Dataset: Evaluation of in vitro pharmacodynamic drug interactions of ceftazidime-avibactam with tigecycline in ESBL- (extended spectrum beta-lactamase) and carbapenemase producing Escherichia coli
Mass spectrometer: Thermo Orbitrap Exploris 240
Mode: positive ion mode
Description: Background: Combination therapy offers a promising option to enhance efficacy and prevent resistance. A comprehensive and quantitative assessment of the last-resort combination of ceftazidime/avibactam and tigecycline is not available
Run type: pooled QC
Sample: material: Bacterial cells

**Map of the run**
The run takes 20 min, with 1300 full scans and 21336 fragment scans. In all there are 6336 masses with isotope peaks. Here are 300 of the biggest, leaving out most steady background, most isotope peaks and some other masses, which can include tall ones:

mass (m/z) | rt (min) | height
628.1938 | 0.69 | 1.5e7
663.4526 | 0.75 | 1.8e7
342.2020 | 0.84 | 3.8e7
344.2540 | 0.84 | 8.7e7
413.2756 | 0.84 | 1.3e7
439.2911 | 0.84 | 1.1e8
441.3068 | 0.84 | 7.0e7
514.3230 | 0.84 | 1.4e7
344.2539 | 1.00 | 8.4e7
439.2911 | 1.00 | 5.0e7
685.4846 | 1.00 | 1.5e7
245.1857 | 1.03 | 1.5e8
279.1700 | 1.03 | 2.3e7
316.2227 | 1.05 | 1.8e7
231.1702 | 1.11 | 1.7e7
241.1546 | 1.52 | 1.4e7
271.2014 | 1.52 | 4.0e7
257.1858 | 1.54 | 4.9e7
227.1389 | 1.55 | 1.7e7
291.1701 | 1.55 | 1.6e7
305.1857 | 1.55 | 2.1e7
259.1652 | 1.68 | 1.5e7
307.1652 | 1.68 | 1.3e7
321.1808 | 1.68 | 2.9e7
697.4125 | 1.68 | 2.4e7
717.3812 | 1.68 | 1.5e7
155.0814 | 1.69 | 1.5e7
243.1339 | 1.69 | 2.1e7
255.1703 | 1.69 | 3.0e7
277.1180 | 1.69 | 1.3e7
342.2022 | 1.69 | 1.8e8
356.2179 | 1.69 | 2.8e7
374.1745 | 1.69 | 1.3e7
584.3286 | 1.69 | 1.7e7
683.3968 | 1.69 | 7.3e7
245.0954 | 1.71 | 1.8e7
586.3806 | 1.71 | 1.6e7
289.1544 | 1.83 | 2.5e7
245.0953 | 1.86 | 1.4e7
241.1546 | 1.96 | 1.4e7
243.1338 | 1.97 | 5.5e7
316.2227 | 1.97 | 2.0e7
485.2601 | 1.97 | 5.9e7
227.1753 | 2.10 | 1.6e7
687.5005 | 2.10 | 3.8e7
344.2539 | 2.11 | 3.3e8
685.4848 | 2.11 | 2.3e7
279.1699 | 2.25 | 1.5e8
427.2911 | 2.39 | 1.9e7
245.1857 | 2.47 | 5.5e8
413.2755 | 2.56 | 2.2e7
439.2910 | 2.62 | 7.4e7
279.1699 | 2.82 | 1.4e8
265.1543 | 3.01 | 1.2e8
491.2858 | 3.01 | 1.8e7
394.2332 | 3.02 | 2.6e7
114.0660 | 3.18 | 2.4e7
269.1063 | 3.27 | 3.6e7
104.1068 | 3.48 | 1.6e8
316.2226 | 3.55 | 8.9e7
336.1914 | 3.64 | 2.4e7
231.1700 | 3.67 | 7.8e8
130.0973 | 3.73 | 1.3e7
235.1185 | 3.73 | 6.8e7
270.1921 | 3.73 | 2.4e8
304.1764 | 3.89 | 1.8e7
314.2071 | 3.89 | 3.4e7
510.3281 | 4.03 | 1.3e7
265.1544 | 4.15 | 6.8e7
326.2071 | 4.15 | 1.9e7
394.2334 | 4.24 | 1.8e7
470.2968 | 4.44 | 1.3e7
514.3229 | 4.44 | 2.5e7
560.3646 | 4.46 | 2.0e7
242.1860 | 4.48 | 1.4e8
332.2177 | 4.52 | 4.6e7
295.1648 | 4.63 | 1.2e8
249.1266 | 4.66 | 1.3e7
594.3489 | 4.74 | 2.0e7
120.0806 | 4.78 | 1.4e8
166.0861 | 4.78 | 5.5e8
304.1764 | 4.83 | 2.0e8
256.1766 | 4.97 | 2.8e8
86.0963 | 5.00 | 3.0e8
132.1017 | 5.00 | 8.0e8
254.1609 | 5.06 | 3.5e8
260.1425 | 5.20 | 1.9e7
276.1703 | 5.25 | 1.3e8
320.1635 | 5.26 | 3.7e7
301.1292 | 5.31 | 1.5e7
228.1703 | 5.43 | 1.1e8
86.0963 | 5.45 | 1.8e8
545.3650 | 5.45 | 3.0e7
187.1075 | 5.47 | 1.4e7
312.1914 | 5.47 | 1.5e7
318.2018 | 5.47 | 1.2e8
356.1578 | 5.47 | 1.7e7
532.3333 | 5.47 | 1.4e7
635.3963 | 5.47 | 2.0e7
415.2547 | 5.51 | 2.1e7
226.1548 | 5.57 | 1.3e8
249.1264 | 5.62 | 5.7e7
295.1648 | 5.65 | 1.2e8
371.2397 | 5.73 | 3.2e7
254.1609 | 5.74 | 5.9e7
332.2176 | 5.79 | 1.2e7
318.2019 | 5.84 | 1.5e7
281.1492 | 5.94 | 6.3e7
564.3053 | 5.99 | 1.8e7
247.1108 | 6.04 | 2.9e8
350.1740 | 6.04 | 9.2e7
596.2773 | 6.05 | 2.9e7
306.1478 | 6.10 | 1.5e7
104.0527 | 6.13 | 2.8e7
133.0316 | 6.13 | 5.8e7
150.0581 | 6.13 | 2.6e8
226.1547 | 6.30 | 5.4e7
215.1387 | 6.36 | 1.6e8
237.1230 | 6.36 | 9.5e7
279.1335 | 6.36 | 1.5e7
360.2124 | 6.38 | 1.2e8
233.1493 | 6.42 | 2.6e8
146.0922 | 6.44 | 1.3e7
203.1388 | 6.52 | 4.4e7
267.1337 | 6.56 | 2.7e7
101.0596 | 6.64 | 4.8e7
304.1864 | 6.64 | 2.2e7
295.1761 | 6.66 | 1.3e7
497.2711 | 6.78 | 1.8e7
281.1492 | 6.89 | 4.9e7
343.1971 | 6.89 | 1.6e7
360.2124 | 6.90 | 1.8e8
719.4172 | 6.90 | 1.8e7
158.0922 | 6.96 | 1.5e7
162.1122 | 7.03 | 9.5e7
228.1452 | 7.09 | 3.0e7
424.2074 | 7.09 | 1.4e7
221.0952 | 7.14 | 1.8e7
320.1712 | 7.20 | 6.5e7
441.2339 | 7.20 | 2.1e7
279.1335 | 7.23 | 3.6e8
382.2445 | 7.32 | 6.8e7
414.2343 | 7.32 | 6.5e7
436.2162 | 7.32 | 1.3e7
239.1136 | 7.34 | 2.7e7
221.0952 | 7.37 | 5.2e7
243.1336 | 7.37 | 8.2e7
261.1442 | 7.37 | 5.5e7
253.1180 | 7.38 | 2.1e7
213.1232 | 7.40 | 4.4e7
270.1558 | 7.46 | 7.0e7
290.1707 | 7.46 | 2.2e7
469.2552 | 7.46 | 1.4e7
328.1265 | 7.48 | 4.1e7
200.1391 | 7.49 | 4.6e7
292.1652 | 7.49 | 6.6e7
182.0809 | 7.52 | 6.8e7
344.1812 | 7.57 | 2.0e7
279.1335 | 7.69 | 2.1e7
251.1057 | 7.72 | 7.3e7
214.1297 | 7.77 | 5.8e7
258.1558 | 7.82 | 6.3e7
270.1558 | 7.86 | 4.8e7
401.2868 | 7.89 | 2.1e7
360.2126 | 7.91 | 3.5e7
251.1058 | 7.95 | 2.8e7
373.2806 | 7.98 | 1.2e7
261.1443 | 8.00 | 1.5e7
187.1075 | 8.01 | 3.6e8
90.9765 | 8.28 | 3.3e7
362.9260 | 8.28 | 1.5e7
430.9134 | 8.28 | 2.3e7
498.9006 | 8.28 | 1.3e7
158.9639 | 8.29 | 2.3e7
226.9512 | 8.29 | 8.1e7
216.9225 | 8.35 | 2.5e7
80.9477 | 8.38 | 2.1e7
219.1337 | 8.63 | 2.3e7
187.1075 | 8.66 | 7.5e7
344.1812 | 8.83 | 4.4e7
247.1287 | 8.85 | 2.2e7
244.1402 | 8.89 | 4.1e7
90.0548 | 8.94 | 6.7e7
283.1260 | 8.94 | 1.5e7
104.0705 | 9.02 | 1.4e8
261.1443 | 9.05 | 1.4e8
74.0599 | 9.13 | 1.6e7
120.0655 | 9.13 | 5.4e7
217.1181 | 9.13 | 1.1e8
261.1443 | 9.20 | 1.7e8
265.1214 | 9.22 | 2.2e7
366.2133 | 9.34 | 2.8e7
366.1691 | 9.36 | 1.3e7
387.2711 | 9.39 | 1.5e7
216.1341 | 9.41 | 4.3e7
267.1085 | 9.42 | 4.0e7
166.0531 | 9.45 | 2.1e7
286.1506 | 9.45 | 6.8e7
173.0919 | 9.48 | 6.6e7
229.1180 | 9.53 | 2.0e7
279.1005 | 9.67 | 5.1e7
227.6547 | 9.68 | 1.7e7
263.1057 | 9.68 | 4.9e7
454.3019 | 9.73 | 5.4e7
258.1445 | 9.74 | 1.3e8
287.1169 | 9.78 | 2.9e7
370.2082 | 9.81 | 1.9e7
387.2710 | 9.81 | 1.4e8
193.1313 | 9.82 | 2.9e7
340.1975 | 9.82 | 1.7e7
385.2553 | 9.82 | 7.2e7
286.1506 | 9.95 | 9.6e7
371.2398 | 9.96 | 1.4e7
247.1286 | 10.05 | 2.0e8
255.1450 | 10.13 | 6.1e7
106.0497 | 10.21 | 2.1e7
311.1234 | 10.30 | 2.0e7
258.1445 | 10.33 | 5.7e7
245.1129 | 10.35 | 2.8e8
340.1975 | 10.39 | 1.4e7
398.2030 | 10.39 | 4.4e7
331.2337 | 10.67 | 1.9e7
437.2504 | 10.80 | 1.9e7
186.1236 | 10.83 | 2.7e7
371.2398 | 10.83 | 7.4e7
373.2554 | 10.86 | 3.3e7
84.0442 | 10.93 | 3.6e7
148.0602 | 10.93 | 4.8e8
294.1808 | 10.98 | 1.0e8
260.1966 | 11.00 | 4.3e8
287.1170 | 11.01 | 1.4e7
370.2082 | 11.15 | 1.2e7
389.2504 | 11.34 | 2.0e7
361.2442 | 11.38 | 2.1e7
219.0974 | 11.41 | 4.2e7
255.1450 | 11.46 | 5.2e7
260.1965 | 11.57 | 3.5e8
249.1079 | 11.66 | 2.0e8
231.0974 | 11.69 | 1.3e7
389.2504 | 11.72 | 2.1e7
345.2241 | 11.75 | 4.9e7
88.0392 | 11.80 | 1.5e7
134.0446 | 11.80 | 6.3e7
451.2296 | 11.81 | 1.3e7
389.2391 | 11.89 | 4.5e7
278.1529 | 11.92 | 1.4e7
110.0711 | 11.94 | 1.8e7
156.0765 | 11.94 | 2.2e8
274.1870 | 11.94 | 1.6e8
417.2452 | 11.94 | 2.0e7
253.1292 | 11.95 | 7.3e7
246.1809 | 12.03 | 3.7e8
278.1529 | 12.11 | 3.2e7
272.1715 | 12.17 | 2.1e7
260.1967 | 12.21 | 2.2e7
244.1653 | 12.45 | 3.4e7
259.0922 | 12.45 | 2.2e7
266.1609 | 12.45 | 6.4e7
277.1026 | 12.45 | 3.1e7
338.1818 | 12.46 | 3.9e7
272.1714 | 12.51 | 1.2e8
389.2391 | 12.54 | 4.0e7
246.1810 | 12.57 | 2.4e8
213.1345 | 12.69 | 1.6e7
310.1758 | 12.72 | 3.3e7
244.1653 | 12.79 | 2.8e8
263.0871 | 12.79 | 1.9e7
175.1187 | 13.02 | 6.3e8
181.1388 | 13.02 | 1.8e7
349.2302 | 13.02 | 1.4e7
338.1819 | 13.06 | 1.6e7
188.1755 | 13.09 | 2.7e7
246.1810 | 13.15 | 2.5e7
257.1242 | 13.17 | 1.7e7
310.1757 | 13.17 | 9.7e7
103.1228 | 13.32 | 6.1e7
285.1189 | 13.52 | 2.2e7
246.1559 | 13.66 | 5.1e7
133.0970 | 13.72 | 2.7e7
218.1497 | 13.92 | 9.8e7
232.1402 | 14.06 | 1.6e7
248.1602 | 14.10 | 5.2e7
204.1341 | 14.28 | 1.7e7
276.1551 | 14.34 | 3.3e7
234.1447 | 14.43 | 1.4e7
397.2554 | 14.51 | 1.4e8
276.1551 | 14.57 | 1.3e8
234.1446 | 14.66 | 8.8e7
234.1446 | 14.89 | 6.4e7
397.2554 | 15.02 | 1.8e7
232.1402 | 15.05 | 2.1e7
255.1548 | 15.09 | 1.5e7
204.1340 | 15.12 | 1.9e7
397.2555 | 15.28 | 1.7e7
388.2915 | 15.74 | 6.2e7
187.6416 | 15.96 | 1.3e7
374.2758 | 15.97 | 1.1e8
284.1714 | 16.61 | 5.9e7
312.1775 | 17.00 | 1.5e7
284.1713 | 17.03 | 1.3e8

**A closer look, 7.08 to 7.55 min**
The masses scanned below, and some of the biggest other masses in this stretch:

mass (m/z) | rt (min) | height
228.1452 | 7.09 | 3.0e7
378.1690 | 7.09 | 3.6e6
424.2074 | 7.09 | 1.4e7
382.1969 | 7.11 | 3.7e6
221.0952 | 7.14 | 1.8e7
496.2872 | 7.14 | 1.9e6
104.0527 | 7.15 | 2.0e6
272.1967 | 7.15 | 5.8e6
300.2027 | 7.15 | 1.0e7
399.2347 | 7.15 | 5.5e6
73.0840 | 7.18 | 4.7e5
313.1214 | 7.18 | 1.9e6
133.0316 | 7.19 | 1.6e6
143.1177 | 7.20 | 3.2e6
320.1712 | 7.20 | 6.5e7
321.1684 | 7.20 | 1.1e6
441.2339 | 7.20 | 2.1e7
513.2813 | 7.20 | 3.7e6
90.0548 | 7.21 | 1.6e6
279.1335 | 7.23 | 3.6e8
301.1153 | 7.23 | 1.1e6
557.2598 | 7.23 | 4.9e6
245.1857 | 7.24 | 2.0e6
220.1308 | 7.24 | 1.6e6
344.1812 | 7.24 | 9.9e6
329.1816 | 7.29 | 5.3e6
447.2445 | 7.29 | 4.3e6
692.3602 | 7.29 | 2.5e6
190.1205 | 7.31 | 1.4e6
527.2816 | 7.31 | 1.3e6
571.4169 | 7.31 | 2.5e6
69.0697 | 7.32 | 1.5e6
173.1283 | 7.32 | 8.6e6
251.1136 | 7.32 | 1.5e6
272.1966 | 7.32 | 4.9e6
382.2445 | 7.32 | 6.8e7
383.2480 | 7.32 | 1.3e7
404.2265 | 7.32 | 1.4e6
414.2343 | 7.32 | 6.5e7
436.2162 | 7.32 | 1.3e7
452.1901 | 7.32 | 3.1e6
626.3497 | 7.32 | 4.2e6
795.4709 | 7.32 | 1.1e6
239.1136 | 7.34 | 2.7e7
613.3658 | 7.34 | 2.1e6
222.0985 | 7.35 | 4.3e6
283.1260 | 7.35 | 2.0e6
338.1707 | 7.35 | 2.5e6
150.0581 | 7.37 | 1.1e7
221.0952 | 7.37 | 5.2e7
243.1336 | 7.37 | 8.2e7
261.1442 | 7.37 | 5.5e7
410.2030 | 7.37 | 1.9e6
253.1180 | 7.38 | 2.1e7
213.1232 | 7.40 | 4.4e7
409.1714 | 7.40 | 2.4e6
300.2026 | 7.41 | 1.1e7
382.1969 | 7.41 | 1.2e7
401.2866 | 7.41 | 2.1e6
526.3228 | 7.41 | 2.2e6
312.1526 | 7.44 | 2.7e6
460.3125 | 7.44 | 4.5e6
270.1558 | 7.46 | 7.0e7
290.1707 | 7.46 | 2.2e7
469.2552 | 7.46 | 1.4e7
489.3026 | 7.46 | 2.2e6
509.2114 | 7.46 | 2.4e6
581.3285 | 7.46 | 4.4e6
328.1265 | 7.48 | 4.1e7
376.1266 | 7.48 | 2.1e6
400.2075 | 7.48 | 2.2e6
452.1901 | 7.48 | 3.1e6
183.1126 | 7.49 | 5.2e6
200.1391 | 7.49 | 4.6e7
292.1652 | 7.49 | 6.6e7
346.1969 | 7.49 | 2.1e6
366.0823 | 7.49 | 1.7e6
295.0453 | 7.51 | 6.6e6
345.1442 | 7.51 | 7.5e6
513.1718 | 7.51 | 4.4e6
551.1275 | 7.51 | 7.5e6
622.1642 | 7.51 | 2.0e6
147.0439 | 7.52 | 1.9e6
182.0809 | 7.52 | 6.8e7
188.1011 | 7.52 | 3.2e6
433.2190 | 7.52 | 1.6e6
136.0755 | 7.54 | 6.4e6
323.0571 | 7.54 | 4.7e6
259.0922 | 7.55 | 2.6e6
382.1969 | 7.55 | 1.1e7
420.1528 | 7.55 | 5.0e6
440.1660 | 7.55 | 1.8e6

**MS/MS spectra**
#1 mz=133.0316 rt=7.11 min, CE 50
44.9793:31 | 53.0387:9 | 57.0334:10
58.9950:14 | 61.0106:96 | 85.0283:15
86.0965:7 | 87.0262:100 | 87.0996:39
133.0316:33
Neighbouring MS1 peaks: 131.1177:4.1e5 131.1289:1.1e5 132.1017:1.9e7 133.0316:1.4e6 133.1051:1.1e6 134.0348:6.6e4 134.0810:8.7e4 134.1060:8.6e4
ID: Ion C5H9O2S+, likely [M+H]+ of C5H8O2S; structure open.
Fragment ions:
- 44.9793 CHS+
- 53.0387 C4H5+
- 57.0334 C3H5O+
- 58.9950 C2H3S+
- 61.0106 C2H5S+
- 85.0283 C4H5O2+
- 87.0262 C4H7S+
- 133.0316 C5H9O2S+ precursor
Possible structures for C5H8O2S [M+H]+ (probability):
- 3-methylsulfanyloxolan-2-one, CSC1CCOC1=O (0.19)
- other (0.81)

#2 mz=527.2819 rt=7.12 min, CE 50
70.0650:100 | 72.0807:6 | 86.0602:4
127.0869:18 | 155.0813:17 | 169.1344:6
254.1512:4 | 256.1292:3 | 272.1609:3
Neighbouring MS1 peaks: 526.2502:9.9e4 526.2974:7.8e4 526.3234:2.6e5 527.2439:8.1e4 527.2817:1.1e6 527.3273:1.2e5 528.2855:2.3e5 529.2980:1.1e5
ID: Ion formula probably C23H39N6O8+. Likely class: Polypeptides.
Fragment ions:
- 70.0650 C4H8N+
- 72.0807 C4H10N+
- 86.0602 C4H8NO+
- 127.0869 C6H11N2O+
- 155.0813 C7H11N2O2+

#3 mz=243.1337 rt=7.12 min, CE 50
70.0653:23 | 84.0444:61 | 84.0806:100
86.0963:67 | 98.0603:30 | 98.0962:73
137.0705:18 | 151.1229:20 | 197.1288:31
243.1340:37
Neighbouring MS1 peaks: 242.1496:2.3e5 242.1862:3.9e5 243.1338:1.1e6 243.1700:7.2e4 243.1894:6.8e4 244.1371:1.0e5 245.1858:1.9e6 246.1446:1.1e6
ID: Ion formula C11H19N2O4+; adduct and structure open. A better scan would help confirm this.
Fragment ions:
- 70.0653 C4H8N+
- 84.0444 C4H6NO+
- 84.0806 C5H10N+
- 86.0963 C5H12N+
- 98.0603 C5H8NO+
- 98.0962 C6H12N+
- 137.0705 C7H9N2O+
- 151.1229 C9H15N2+
- 197.1288 C10H17N2O2+
- 243.1340 C11H19N2O4+ precursor

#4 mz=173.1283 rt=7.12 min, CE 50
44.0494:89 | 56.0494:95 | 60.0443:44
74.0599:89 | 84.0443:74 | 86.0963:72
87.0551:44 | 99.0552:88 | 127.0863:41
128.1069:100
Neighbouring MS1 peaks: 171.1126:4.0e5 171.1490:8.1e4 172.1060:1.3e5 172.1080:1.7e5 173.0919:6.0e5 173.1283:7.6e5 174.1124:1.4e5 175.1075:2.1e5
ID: Ion C8H17N2O2+, likely [M+H]+ of C8H16N2O2; structure open.
Fragment ions:
- 44.0494 C2H6N+
- 56.0494 C3H6N+
- 60.0443 C2H6NO+
- 74.0599 C3H8NO+
- 84.0443 C4H6NO+
- 86.0963 C5H12N+
- 87.0551 C3H7N2O+
- 99.0552 C4H7N2O+
- 127.0863 C6H11N2O+
- 128.1069 C7H14NO+

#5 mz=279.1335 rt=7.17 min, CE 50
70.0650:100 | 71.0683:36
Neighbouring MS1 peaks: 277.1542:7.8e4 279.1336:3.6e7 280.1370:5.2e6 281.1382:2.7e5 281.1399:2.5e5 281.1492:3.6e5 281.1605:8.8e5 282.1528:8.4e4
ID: Ion C14H19N2O4+, likely [M+H]+ of C14H18N2O4; structure open. Likely class: Carboxylic acids and derivatives.
Fragment ions:
- 70.0650 C4H8N+
Possible structures for C14H18N2O4 [M+H]+ (probability):
- prolyltyrosine, O=C(O)C(Cc1ccc(O)cc1)NC(=O)C1CCCN1 (0.45)
- other (0.55)

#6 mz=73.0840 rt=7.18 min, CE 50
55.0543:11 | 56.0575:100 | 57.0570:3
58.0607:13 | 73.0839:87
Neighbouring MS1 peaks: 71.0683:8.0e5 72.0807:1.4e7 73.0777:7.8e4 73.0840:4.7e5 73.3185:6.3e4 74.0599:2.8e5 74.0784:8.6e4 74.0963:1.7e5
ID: Ion formula C4H10N+; adduct and structure open. The selected precursor is its M+1 isotope peak.

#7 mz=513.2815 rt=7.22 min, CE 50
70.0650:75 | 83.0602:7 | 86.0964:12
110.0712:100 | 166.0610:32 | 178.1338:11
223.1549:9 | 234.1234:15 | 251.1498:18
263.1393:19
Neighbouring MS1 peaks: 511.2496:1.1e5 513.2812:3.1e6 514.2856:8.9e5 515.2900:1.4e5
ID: Tentatively Angiotensin I/II (5-8), CCC(C)C(N)C(=O)NC(Cc1cnc[nH]1)C(=O)N1CCCC1C(=O)NC(Cc1ccccc1)C(=O)O or a related isomer (C26H36N6O5, [M+H]+). Likely class: Polypeptides.
Fragment ions:
- 70.0650 C4H8N+
- 83.0602 C4H7N2+
- 86.0964 C5H12N+
- 110.0712 C5H8N3+
- 166.0610 C7H8N3O2+
- 178.1338 C10H16N3+
- 223.1549 C11H19N4O+
- 234.1234 C12H16N3O2+
- 251.1498 C12H19N4O2+
- 263.1393 C14H19N2O3+

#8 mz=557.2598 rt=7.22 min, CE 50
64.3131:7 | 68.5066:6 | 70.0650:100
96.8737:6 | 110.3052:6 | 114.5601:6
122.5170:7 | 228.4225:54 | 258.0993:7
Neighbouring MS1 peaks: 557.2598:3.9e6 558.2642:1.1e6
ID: Elutes with scan 5, and together they fit one molecule, C14H18N2O4, as [M+H]+ there and [2M+H]+ here. The ion is then C28H37N4O8+.
Fragment ions:
- 70.0650 C4H8N+

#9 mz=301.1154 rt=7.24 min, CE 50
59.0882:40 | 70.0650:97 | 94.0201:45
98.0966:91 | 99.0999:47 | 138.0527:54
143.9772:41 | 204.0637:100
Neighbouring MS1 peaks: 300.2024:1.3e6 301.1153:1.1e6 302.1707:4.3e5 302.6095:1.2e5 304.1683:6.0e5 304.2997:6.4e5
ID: Comes out with scan 5, and together they fit one molecule, C14H18N2O4, as [M+H]+ there and [M+Na]+ here. So this ion is probably C14H18N2NaO4+.
Fragment ions:
- 70.0650 C4H8N+
- 98.0966 C6H12N+
- 138.0527 C5H9NNaO2+
- 204.0637 C9H11NNaO3+
Possible structures for C14H18N2O4 [M+Na]+ (probability):
- prolyltyrosine, O=C(O)C(Cc1ccc(O)cc1)NC(=O)C1CCCN1 (0.23)
- tyrosyl-proline, NC(Cc1ccc(O)cc1)C(=O)N1CCCC1C(=O)O (0.06)
- other (0.71)

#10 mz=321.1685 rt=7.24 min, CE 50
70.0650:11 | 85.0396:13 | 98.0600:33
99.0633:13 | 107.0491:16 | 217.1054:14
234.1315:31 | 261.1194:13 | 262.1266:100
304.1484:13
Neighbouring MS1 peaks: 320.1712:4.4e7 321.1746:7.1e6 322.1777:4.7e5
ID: Probably not a sample metabolite as such: magnesium adduct ion, MgC12H29N2O4S+. The spectrum may be mixed.

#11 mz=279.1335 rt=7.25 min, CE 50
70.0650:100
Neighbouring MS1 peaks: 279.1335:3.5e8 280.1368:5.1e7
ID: Ion C14H19N2O4+, likely [M+H]+ of C14H18N2O4; structure open. Likely class: Carboxylic acids and derivatives. A better scan would help confirm this.
Fragment ions:
- 70.0650 C4H8N+
Possible structures for C14H18N2O4 [M+H]+ (probability):
- prolyltyrosine, O=C(O)C(Cc1ccc(O)cc1)NC(=O)C1CCCN1 (0.41)
- other (0.59)

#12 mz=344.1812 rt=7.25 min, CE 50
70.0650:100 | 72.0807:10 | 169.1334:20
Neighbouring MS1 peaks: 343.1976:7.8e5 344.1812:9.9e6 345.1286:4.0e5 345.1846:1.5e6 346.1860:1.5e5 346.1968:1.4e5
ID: Likely Pro-Val-Glu, CC(C)C(NC(=O)C1CCCN1)C(=O)NC(CCC(=O)O)C(=O)O or a close isomer (C15H25N3O6, [M+H]+).
Fragment ions:
- 70.0650 C4H8N+
- 72.0807 C4H10N+
- 169.1334 C9H17N2O+

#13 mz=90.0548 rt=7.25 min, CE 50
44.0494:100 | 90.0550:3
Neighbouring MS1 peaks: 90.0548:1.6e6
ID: Ion C3H8NO2+, likely [M+H]+ of C3H7NO2; structure open. A better scan would help confirm this.
Fragment ions:
- 44.0494 C2H6N+
- 90.0550 C3H8NO2+ precursor
Possible structures for C3H7NO2 [M+H]+ (probability):
- Alanine, CC(N)C(=O)O (0.31)
- Sarcosine, CNCC(=O)O (0.03)
- beta-Alanine, NCCC(=O)O (0.03)
- other (0.63)

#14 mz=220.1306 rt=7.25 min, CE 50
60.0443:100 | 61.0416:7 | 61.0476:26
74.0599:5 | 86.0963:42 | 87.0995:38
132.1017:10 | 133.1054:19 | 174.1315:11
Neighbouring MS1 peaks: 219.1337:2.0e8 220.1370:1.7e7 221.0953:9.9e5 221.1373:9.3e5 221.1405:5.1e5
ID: Small ions: 132.1017 C6H14NO2+, 86.0963 C5H12N+, 60.0443 C2H6NO+. Often a marker: 86.0963 (leucine or isoleucine immonium); isomers are possible. The spectrum may be mixed.

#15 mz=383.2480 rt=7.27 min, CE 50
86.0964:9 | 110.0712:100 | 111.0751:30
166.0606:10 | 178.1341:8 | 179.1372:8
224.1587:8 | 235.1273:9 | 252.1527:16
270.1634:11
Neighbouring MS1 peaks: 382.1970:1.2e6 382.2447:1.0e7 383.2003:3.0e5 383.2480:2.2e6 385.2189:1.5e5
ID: Tentatively CCC(C)C(N)C(=O)NC(Cc1cnc[nH]1)C(=O)NC(CC(C)C)C(=O)O or a related isomer (C18H31N5O4, [M+H]+). The selected precursor is its M+1 isotope peak.

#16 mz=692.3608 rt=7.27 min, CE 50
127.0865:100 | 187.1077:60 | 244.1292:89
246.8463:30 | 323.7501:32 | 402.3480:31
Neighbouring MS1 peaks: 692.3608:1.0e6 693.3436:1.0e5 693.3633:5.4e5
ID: Tentatively Gly-Val-Tyr, CC(C)C(NC(=O)CN)C(=O)NC(Cc1ccc(O)cc1)C(=O)O or a related isomer (C16H23N3O5, [2M+NH4]+). This ion alone may not settle the call.
Fragment ions:
- 127.0865 C6H11N2O+
- 187.1077 C8H15N2O3+
- 244.1292 C10H18N3O4+
- 402.3480 C25H44N3O+

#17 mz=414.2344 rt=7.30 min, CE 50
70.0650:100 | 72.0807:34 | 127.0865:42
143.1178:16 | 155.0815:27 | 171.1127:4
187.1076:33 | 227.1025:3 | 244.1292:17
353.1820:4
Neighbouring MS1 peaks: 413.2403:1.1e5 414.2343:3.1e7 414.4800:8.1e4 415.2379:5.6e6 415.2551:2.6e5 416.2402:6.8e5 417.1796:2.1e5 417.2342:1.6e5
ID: Tentatively CC(N)C(=O)NC(C(=O)NCC(=O)N1CCCC1C(=O)NC(C)C(=O)O)C(C)C or a related isomer (C18H31N5O6, [M+H]+). Likely class: Polypeptides.
Fragment ions:
- 70.0650 C4H8N+
- 72.0807 C4H10N+
- 127.0865 C6H11N2O+
- 143.1178 C7H15N2O+
- 155.0815 C7H11N2O2+
- 171.1127 C8H15N2O2+
- 187.1076 C8H15N2O3+
- 244.1292 C10H18N3O4+
Possible structures for C18H31N5O6 [M+H]+ (probability):
- CC(N)C(=O)NC(C(=O)NCC(=O)N1CCCC1C(=O)NC(C)C(=O)O)C(C)C (0.39)
- CC(NC(=O)C1CCCN1C(=O)CNC(=O)C(C)NC(=O)C(N)C(C)C)C(=O)O (in silico) (0.03)
- other (0.58)

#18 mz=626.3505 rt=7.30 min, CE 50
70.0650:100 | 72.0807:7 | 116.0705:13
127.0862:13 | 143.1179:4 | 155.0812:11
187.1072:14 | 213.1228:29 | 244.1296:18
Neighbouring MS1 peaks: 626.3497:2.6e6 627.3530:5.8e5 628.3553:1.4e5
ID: Small ions: 155.0812 C7H11N2O2+, 127.0862 C6H11N2O+, 116.0705 C5H10NO2+, 72.0807 C4H10N+, 70.0650 C4H8N+. Often a marker: 70.0650 (proline immonium); isomers are possible. Tentative formulas, best first: C28H48N7O9+ 0.12.

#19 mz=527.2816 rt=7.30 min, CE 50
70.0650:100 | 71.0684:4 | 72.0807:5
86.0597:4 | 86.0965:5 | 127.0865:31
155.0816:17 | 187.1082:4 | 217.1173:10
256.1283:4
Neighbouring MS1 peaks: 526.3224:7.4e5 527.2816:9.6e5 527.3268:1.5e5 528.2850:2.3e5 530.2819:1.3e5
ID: Ion formula probably C23H39N6O8+. Likely class: Polypeptides.
Fragment ions:
- 70.0650 C4H8N+
- 72.0807 C4H10N+
- 86.0597 C4H8NO+
- 86.0965 C5H12N+
- 127.0865 C6H11N2O+
- 155.0816 C7H11N2O2+
- 187.1082 C8H15N2O3+
- 217.1173 C9H17N2O4+
- 256.1283 C11H18N3O4+

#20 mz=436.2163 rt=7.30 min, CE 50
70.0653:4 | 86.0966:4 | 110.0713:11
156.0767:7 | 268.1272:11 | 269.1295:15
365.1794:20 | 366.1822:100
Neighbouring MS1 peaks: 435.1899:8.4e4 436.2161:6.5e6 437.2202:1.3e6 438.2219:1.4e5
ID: Comes out with scan 17, and the two masses fit one molecule, C18H31N5O6, as [M+H]+ there and [M+Na]+ here. So this ion is probably C18H31N5NaO6+.

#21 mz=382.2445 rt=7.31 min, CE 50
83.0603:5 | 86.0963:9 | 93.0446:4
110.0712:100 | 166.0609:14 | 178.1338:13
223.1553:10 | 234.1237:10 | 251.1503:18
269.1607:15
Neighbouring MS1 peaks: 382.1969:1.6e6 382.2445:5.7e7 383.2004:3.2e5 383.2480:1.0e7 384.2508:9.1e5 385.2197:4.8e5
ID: Ion C18H32N5O4+, likely [M+H]+ of C18H31N5O4; structure open. Likely class: Polypeptides.
Fragment ions:
- 83.0603 C4H7N2+
- 86.0963 C5H12N+
- 110.0712 C5H8N3+
- 166.0609 C7H8N3O2+
- 178.1338 C10H16N3+
- 223.1553 C11H19N4O+
- 234.1237 C12H16N3O2+
- 251.1503 C12H19N4O2+
- 269.1607 C12H21N4O3+
Possible structures for C18H31N5O4 [M+H]+ (probability):
- CC(C)CC(N)C(=O)NC(Cc1cnc[nH]1)C(=O)NC(CC(C)C)C(=O)O (0.15)
- CCC(C)C(NC(=O)C(Cc1cnc[nH]1)NC(=O)C(N)CC(C)C)C(=O)O (0.09)
- CCC(C)C(N)C(=O)NC(Cc1cnc[nH]1)C(=O)NC(CC(C)C)C(=O)O (0.05)
- CCC(C)C(N)C(=O)NC(Cc1cnc[nH]1)C(=O)NC(C(=O)O)C(C)CC (0.04)
- other (0.67)

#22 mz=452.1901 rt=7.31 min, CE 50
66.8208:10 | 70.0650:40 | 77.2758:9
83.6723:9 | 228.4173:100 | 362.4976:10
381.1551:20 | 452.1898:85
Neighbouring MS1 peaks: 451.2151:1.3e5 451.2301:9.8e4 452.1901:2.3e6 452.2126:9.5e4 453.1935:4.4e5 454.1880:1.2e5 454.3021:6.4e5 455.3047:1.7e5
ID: Elutes with scan 17, and the two masses fit one molecule, C18H31N5O6, as [M+H]+ there and [M+K]+ here. That would make the ion C18H31KN5O6+.

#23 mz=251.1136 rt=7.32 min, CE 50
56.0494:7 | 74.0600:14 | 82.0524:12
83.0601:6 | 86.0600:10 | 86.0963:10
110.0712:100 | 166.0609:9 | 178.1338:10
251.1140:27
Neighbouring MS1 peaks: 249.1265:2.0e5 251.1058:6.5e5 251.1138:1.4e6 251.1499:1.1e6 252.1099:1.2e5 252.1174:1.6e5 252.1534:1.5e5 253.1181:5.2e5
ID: Ion C11H15N4O3+, likely [M+H]+ of C11H14N4O3; structure open. Likely class: Carboxylic acids and derivatives. The spectrum may be mixed.
Fragment ions:
- 56.0494 C3H6N+
- 74.0600 C3H8NO+
- 83.0601 C4H7N2+
- 86.0600 C4H8NO+
- 86.0963 C5H12N+
- 110.0712 C5H8N3+
- 166.0609 C7H8N3O2+
- 251.1140 C11H15N4O3+ precursor

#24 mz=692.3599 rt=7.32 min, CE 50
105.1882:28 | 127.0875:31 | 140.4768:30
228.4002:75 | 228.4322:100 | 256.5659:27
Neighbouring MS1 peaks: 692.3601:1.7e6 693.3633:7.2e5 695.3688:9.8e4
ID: Ion formula C32H50N7O10+; adduct and structure open. This ion alone may not settle the call. Some main peaks are unassigned, so the spectrum may be mixed.

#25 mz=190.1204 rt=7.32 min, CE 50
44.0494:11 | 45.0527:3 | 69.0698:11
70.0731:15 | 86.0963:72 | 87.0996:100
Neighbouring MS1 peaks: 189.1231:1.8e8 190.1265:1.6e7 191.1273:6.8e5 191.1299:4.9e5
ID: Small ions: 86.0963 C5H12N+, 69.0698 C5H9+, 44.0494 C2H6N+. Often a marker: 86.0963 (leucine or isoleucine immonium); isomers are possible. The spectrum may be mixed.

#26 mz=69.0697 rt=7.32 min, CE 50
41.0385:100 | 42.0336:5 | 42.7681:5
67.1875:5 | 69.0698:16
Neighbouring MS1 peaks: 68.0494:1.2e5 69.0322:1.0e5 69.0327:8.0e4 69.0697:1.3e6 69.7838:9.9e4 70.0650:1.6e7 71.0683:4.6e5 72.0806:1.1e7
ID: Ion formula probably C5H9+. May be an in-source fragment.
Fragment ions:
- 41.0385 C3H5+
- 69.0698 C5H9+ precursor

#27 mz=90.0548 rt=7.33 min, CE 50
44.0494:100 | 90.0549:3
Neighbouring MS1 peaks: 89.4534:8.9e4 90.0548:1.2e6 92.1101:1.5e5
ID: Ion C3H8NO2+, likely [M+H]+ of C3H7NO2; structure open. Likely class: Carboxylic acids and derivatives. A better scan would help confirm this.
Fragment ions:
- 44.0494 C2H6N+
- 90.0549 C3H8NO2+ precursor
Possible structures for C3H7NO2 [M+H]+ (probability):
- Alanine, CC(N)C(=O)O (0.29)
- Sarcosine, CNCC(=O)O (0.11)
- other (0.60)

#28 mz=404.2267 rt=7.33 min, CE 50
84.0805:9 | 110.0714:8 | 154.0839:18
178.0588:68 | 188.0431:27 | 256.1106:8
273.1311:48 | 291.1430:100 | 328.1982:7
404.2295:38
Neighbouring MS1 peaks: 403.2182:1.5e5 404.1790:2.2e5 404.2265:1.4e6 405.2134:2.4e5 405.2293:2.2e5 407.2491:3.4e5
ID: Comes out with scan 21, and together they fit one molecule, C18H31N5O4, as [M+H]+ there and [M+Na]+ here. Tentatively CCC(C)C(NC(=O)C(Cc1cnc[nH]1)NC(=O)C(N)CC(C)C)C(=O)O or a related isomer (C18H31N5O4, [M+Na]+). Likely class: Polypeptides.
Fragment ions:
- 84.0805 C5H10N+
- 110.0714 C5H8N3+
- 154.0839 C6H13NNaO2+
- 178.0588 C6H9N3NaO2+
- 188.0431 C7H7N3NaO2+
- 273.1311 C12H18N4NaO2+
- 291.1430 C12H20N4NaO3+
- 328.1982 C14H26N5O4+
- 404.2295 C18H31N5NaO4+ precursor

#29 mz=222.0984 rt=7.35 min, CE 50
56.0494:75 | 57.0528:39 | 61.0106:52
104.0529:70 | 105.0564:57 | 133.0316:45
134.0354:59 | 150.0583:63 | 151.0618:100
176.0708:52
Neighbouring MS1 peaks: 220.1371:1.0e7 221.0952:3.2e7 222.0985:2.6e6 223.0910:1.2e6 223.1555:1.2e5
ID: Ion formula C8H17N2O3S+; adduct and structure open. Likely class: Carboxylic acids and derivatives. The selected precursor is its M+1 isotope peak.

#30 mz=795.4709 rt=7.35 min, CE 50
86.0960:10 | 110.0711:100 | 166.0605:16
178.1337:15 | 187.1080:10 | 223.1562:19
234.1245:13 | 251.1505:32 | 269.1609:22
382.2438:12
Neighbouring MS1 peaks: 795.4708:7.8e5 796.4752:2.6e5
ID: Small ions: 166.0605 C7H8N3O2+, 110.0711 C5H8N3+, 86.0960 C5H12N+. Often a marker: 110.0711 (histidine immonium); isomers are possible.

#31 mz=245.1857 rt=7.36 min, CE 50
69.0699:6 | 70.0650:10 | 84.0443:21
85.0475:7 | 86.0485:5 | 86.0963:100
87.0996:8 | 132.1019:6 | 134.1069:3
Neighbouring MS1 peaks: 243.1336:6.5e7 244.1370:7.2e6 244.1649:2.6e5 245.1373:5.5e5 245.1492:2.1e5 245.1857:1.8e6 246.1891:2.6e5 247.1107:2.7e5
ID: Likely Leucylleucine, CC(C)CC(N)C(=O)NC(CC(C)C)C(=O)O or a close isomer (C12H24N2O3, [M+H]+).
Fragment ions:
- 69.0699 C5H9+
- 70.0650 C4H8N+
- 84.0443 C4H6NO+
- 86.0963 C5H12N+
- 132.1019 C6H14NO2+
Possible structures for C12H24N2O3 [M+H]+ (probability):
- Leucylleucine, CC(C)CC(N)C(=O)NC(CC(C)C)C(=O)O (0.23)
- H-Leu-Ile-OH, CCC(C)C(NC(=O)C(N)CC(C)C)C(=O)O (0.11)
- H-Ile-Leu-OH, CCC(C)C(N)C(=O)NC(CC(C)C)C(=O)O (0.06)
- Isoleucylisoleucine, CCC(C)C(N)C(=O)NC(C(=O)O)C(C)CC (0.03)
- other (0.57)

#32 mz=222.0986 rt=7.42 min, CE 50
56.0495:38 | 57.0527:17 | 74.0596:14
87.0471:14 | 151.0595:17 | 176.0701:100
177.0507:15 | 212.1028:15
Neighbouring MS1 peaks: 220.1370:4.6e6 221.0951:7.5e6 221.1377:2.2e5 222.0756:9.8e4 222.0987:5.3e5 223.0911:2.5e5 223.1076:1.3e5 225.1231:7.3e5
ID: Ion formula C8H17N2O3S+; adduct and structure open. The selected precursor is its M+1 isotope peak.

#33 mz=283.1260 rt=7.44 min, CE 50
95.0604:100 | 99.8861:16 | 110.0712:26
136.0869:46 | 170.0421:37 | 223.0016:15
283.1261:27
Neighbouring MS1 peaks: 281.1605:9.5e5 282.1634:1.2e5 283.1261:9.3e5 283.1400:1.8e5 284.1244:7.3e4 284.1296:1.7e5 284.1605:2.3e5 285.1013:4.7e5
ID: Ion C11H20N2NaO5+, likely [M+Na]+ of C11H20N2O5; structure open. Likely class: Carboxylic acids and derivatives. A better scan would help confirm this.
Fragment ions:
- 95.0604 C5H7N2+
- 170.0421 C5H9NNaO4+
- 283.1261 C11H20N2NaO5+ precursor

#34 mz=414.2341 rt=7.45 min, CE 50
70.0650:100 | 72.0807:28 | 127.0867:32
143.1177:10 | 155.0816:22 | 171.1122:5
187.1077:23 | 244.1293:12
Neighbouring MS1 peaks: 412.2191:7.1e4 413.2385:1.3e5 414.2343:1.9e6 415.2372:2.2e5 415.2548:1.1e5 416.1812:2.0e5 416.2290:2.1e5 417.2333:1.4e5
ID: Tentatively CC(N)C(=O)NC(C(=O)NCC(=O)N1CCCC1C(=O)NC(C)C(=O)O)C(C)C or a related isomer (C18H31N5O6, [M+H]+). Likely class: Polypeptides.
Fragment ions:
- 70.0650 C4H8N+
- 72.0807 C4H10N+
- 127.0867 C6H11N2O+
- 143.1177 C7H15N2O+
- 155.0816 C7H11N2O2+
- 171.1122 C8H15N2O2+
- 187.1077 C8H15N2O3+
- 244.1293 C10H18N3O4+
Possible structures for C18H31N5O6 [M+H]+ (probability):
- CC(N)C(=O)NC(C(=O)NCC(=O)N1CCCC1C(=O)NC(C)C(=O)O)C(C)C (0.39)
- CC(NC(=O)C1CCCN1C(=O)CNC(=O)C(C)NC(=O)C(N)C(C)C)C(=O)O (in silico) (0.03)
- other (0.58)

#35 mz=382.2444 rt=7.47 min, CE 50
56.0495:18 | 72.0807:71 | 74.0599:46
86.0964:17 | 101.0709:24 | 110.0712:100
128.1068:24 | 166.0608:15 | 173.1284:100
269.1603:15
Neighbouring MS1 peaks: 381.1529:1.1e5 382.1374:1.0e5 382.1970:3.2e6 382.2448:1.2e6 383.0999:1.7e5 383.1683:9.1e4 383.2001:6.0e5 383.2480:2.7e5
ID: Appears at about the same time as scan 28, and together they fit one molecule, C18H31N5O4, as [M+Na]+ there and [M+H]+ here. Going by this scan only: Tentatively CCC(C)C(N)C(=O)NC(Cc1cnc[nH]1)C(=O)NC(CC(C)C)C(=O)O or a related isomer (C18H31N5O4, [M+H]+). Likely class: Polypeptides. The spectrum may be mixed.
Fragment ions:
- 56.0495 C3H6N+
- 72.0807 C4H10N+
- 74.0599 C3H8NO+
- 86.0964 C5H12N+
- 101.0709 C4H9N2O+
- 110.0712 C5H8N3+
- 128.1068 C7H14NO+
- 166.0608 C7H8N3O2+
- 173.1284 C8H17N2O2+
- 269.1603 C12H21N4O3+

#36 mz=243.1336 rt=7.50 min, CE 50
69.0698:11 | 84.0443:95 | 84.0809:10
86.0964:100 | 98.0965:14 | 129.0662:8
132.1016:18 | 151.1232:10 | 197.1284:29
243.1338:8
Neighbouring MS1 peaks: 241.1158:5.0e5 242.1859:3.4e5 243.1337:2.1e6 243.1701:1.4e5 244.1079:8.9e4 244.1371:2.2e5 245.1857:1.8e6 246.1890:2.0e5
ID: Ion formula C11H19N2O4+; adduct and structure open.
Fragment ions:
- 69.0698 C5H9+
- 84.0443 C4H6NO+
- 84.0809 C5H10N+
- 86.0964 C5H12N+
- 98.0965 C6H12N+
- 129.0662 C5H9N2O2+
- 132.1016 C6H14NO2+
- 151.1232 C9H15N2+
- 197.1284 C10H17N2O2+
- 243.1338 C11H19N2O4+ precursor

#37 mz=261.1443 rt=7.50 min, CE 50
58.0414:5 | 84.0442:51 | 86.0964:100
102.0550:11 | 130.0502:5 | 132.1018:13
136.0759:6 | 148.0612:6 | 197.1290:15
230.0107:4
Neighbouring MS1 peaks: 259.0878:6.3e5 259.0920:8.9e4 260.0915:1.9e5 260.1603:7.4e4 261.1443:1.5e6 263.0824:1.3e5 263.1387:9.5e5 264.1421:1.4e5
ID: Elutes with scan 33, and together they fit one molecule, C11H20N2O5, as [M+Na]+ there and [M+H]+ here. Tentatively Glu-Leu, CC(C)CC(NC(=O)C(N)CCC(=O)O)C(=O)O or a related isomer (C11H20N2O5, [M+H]+). Likely class: Carboxylic acids and derivatives.
Fragment ions:
- 84.0442 C4H6NO+
- 86.0964 C5H12N+
- 102.0550 C4H8NO2+
- 130.0502 C5H8NO3+
- 132.1018 C6H14NO2+
- 136.0759 C8H10NO+
- 148.0612 C5H10NO4+
- 197.1290 C10H17N2O2+
Possible structures for C11H20N2O5 [M+H]+ (probability):
- Glu-Leu, CC(C)CC(NC(=O)C(N)CCC(=O)O)C(=O)O (0.44)
- glutamylisoleucine, CCC(C)C(NC(=O)C(N)CCC(=O)O)C(=O)O (0.04)
- other (0.52)

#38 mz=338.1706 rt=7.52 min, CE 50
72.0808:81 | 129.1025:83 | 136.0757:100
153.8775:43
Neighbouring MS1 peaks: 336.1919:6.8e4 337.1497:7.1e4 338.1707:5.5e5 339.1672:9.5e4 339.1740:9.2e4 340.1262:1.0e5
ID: Tentatively Gly-Val-Tyr, CC(C)C(NC(=O)CN)C(=O)NC(Cc1ccc(O)cc1)C(=O)O or a related isomer (C16H23N3O5, [M+H]+).
Fragment ions:
- 72.0808 C4H10N+
- 129.1025 C6H13N2O+
- 136.0757 C8H10NO+
Possible structures for C16H23N3O5 [M+H]+ (probability):
- Gly-Val-Tyr, CC(C)C(NC(=O)CN)C(=O)NC(Cc1ccc(O)cc1)C(=O)O (0.28)
- Tyr-Gly-Val, CC(C)C(NC(=O)CNC(=O)C(N)Cc1ccc(O)cc1)C(=O)O (0.11)
- Val-Gly-Tyr, CC(C)C(N)C(=O)NCC(=O)NC(Cc1ccc(O)cc1)C(=O)O (0.08)
- other (0.53)

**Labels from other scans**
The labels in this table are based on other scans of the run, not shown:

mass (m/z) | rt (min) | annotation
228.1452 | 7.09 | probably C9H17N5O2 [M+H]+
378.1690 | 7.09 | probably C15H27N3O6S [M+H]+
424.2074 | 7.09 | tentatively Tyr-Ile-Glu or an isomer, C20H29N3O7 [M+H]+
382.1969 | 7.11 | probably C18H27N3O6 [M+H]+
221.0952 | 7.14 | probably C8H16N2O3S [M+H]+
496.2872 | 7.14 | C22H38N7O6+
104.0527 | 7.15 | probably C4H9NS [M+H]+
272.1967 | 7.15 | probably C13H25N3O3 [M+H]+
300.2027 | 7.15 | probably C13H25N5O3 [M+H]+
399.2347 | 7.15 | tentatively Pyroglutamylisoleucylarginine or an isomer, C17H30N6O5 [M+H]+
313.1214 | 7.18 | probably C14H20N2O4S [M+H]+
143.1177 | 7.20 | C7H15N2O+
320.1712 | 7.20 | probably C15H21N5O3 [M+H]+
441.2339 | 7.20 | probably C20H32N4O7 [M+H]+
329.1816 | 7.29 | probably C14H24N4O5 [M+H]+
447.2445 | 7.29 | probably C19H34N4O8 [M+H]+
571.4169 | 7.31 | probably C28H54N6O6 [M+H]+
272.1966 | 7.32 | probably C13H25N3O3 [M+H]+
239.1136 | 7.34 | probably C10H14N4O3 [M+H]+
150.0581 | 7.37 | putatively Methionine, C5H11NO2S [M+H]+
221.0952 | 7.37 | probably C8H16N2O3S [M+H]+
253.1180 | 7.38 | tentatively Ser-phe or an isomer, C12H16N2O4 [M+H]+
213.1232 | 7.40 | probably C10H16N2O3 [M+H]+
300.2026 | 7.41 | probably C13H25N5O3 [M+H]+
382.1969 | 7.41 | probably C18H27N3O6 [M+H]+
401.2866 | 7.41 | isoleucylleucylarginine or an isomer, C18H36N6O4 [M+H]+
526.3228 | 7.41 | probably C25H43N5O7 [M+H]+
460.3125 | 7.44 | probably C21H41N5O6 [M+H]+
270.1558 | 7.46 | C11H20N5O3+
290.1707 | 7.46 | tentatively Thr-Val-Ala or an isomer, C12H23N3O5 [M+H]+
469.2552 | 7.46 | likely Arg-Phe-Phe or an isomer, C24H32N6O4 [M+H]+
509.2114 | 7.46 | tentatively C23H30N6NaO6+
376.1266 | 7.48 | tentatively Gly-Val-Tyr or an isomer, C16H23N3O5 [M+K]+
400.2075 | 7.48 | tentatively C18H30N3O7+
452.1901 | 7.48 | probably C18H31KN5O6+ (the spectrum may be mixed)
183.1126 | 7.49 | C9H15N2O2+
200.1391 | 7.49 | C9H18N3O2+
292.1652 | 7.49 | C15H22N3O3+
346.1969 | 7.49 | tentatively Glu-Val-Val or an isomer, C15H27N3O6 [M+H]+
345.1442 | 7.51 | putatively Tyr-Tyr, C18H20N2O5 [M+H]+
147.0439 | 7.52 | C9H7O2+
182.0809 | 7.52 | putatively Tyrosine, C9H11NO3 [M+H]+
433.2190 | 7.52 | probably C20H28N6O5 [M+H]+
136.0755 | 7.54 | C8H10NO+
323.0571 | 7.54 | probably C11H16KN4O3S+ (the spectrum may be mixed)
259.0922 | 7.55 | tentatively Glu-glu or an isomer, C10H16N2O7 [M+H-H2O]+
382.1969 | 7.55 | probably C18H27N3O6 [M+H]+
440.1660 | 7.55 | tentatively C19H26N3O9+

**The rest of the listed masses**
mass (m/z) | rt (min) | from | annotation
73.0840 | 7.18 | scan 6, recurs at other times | perhaps an isotope peak of C4H10N+ (perhaps background, or a peak's tail)
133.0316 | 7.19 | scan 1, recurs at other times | probably C5H8O2S [M+H]+ (perhaps background, or a peak's tail)
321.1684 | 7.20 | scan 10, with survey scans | probably an isotope peak of 320.1712
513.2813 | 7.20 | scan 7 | tentatively Angiotensin I/II (5-8) or an isomer, C26H36N6O5 [M+H]+
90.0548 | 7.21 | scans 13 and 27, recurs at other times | probably C3H7NO2 [M+H]+ (perhaps background, or a peak's tail)
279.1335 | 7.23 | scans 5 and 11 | probably C14H18N2O4 [M+H]+
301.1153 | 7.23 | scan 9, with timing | probably [M+Na]+ of the molecule that gives 279.1335 (C14H18N2O4)
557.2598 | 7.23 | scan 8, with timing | probably [2M+H]+ of the molecule that gives 279.1335 (C14H18N2O4)
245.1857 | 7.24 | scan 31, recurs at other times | likely Leucylleucine or an isomer, C12H24N2O3 [M+H]+ (perhaps background, or a peak's tail)
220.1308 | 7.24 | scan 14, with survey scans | probably an isotope peak of 219.1337
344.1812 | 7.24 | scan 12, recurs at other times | likely Pro-Val-Glu or an isomer, C15H25N3O6 [M+H]+ (perhaps background, or a peak's tail)
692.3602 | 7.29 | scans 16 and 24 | tentatively Gly-Val-Tyr or an isomer, C16H23N3O5 [2M+NH4]+
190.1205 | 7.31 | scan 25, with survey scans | probably an isotope peak of 189.1232
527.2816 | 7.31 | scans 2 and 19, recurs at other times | tentatively C23H39N6O8+ (perhaps background, or a peak's tail)
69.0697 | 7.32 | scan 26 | tentatively C5H9+
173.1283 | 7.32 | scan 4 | probably C8H16N2O2 [M+H]+
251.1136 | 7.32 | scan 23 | probably C11H14N4O3 [M+H]+ (the spectrum may be mixed)
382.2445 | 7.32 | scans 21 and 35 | tentatively CCC(C)C(N)C(=O)NC(Cc1cnc[nH]1)C(=O)NC(CC(C)C)C(=O)O or an isomer, C18H31N5O4 [M+H]+ (the spectrum may be mixed)
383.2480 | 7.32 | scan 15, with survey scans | probably an isotope peak of 382.2445
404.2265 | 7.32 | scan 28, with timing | tentatively CCC(C)C(NC(=O)C(Cc1cnc[nH]1)NC(=O)C(N)CC(C)C)C(=O)O or an isomer, C18H31N5O4 [M+Na]+, though it may just be [M+Na]+ of the molecule that gives 382.2445 (C18H31N5O4)
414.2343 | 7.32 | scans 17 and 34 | tentatively CC(N)C(=O)NC(C(=O)NCC(=O)N1CCCC1C(=O)NC(C)C(=O)O)C(C)C or an isomer, C18H31N5O6 [M+H]+
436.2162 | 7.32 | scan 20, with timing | probably [M+Na]+ of the molecule that gives 414.2343 (C18H31N5O6)
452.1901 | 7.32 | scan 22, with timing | probably [M+K]+ of the molecule that gives 414.2343 (C18H31N5O6)
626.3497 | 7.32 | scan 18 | unknown
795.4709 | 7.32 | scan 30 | unknown
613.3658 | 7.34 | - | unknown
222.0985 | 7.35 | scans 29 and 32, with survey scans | probably an isotope peak of 221.0952
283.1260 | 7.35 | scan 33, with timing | probably [M+Na]+ of the molecule that gives 261.1442 (tentatively Glu-Leu or an isomer)
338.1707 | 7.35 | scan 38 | tentatively Gly-Val-Tyr or an isomer, C16H23N3O5 [M+H]+
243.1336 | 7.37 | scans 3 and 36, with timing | probably [M+H-H2O]+ of the molecule that gives 261.1442 (tentatively Glu-Leu or an isomer)
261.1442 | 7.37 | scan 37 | tentatively Glu-Leu or an isomer, C11H20N2O5 [M+H]+
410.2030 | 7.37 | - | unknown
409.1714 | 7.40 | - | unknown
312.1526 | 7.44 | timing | probably [M+Na]+ of the molecule that gives 290.1707 (tentatively Thr-Val-Ala or an isomer)
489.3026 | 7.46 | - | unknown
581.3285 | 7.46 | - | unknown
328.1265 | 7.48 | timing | probably [M+K]+ of the molecule that gives 290.1707 (tentatively Thr-Val-Ala or an isomer)
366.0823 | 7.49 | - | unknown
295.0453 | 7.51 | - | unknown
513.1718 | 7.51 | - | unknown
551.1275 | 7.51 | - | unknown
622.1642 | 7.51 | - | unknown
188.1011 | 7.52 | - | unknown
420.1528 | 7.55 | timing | probably [M+K]+ of the molecule that gives 382.1969 (C18H27N3O6)

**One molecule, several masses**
- At 7.23 min, 3 masses probably come from one molecule, C14H18N2O4: 279.1335 [M+H]+, 301.1153 [M+Na]+ and 557.2598 [2M+H]+.
- At 7.32 min, 3 masses probably come from one molecule, tentatively CC(N)C(=O)NC(C(=O)NCC(=O)N1CCCC1C(=O)NC(C)C(=O)O)C(C)C or an isomer (C18H31N5O6): 414.2343 [M+H]+, 436.2162 [M+Na]+ and 452.1901 [M+K]+.
- At 7.37 min, 3 masses probably come from one molecule, tentatively Glu-Leu or an isomer (C11H20N2O5): 261.1442 [M+H]+, 283.1260 [M+Na]+ and 243.1336 [M+H-H2O]+.
- At 7.46 min, 3 masses probably come from one molecule, tentatively Thr-Val-Ala or an isomer (C12H23N3O5): 290.1707 [M+H]+, 312.1526 [M+Na]+ and 328.1265 [M+K]+.
- At 7.55 min, 2 masses probably come from one molecule, C18H27N3O6: 382.1969 [M+H]+ and 420.1528 [M+K]+.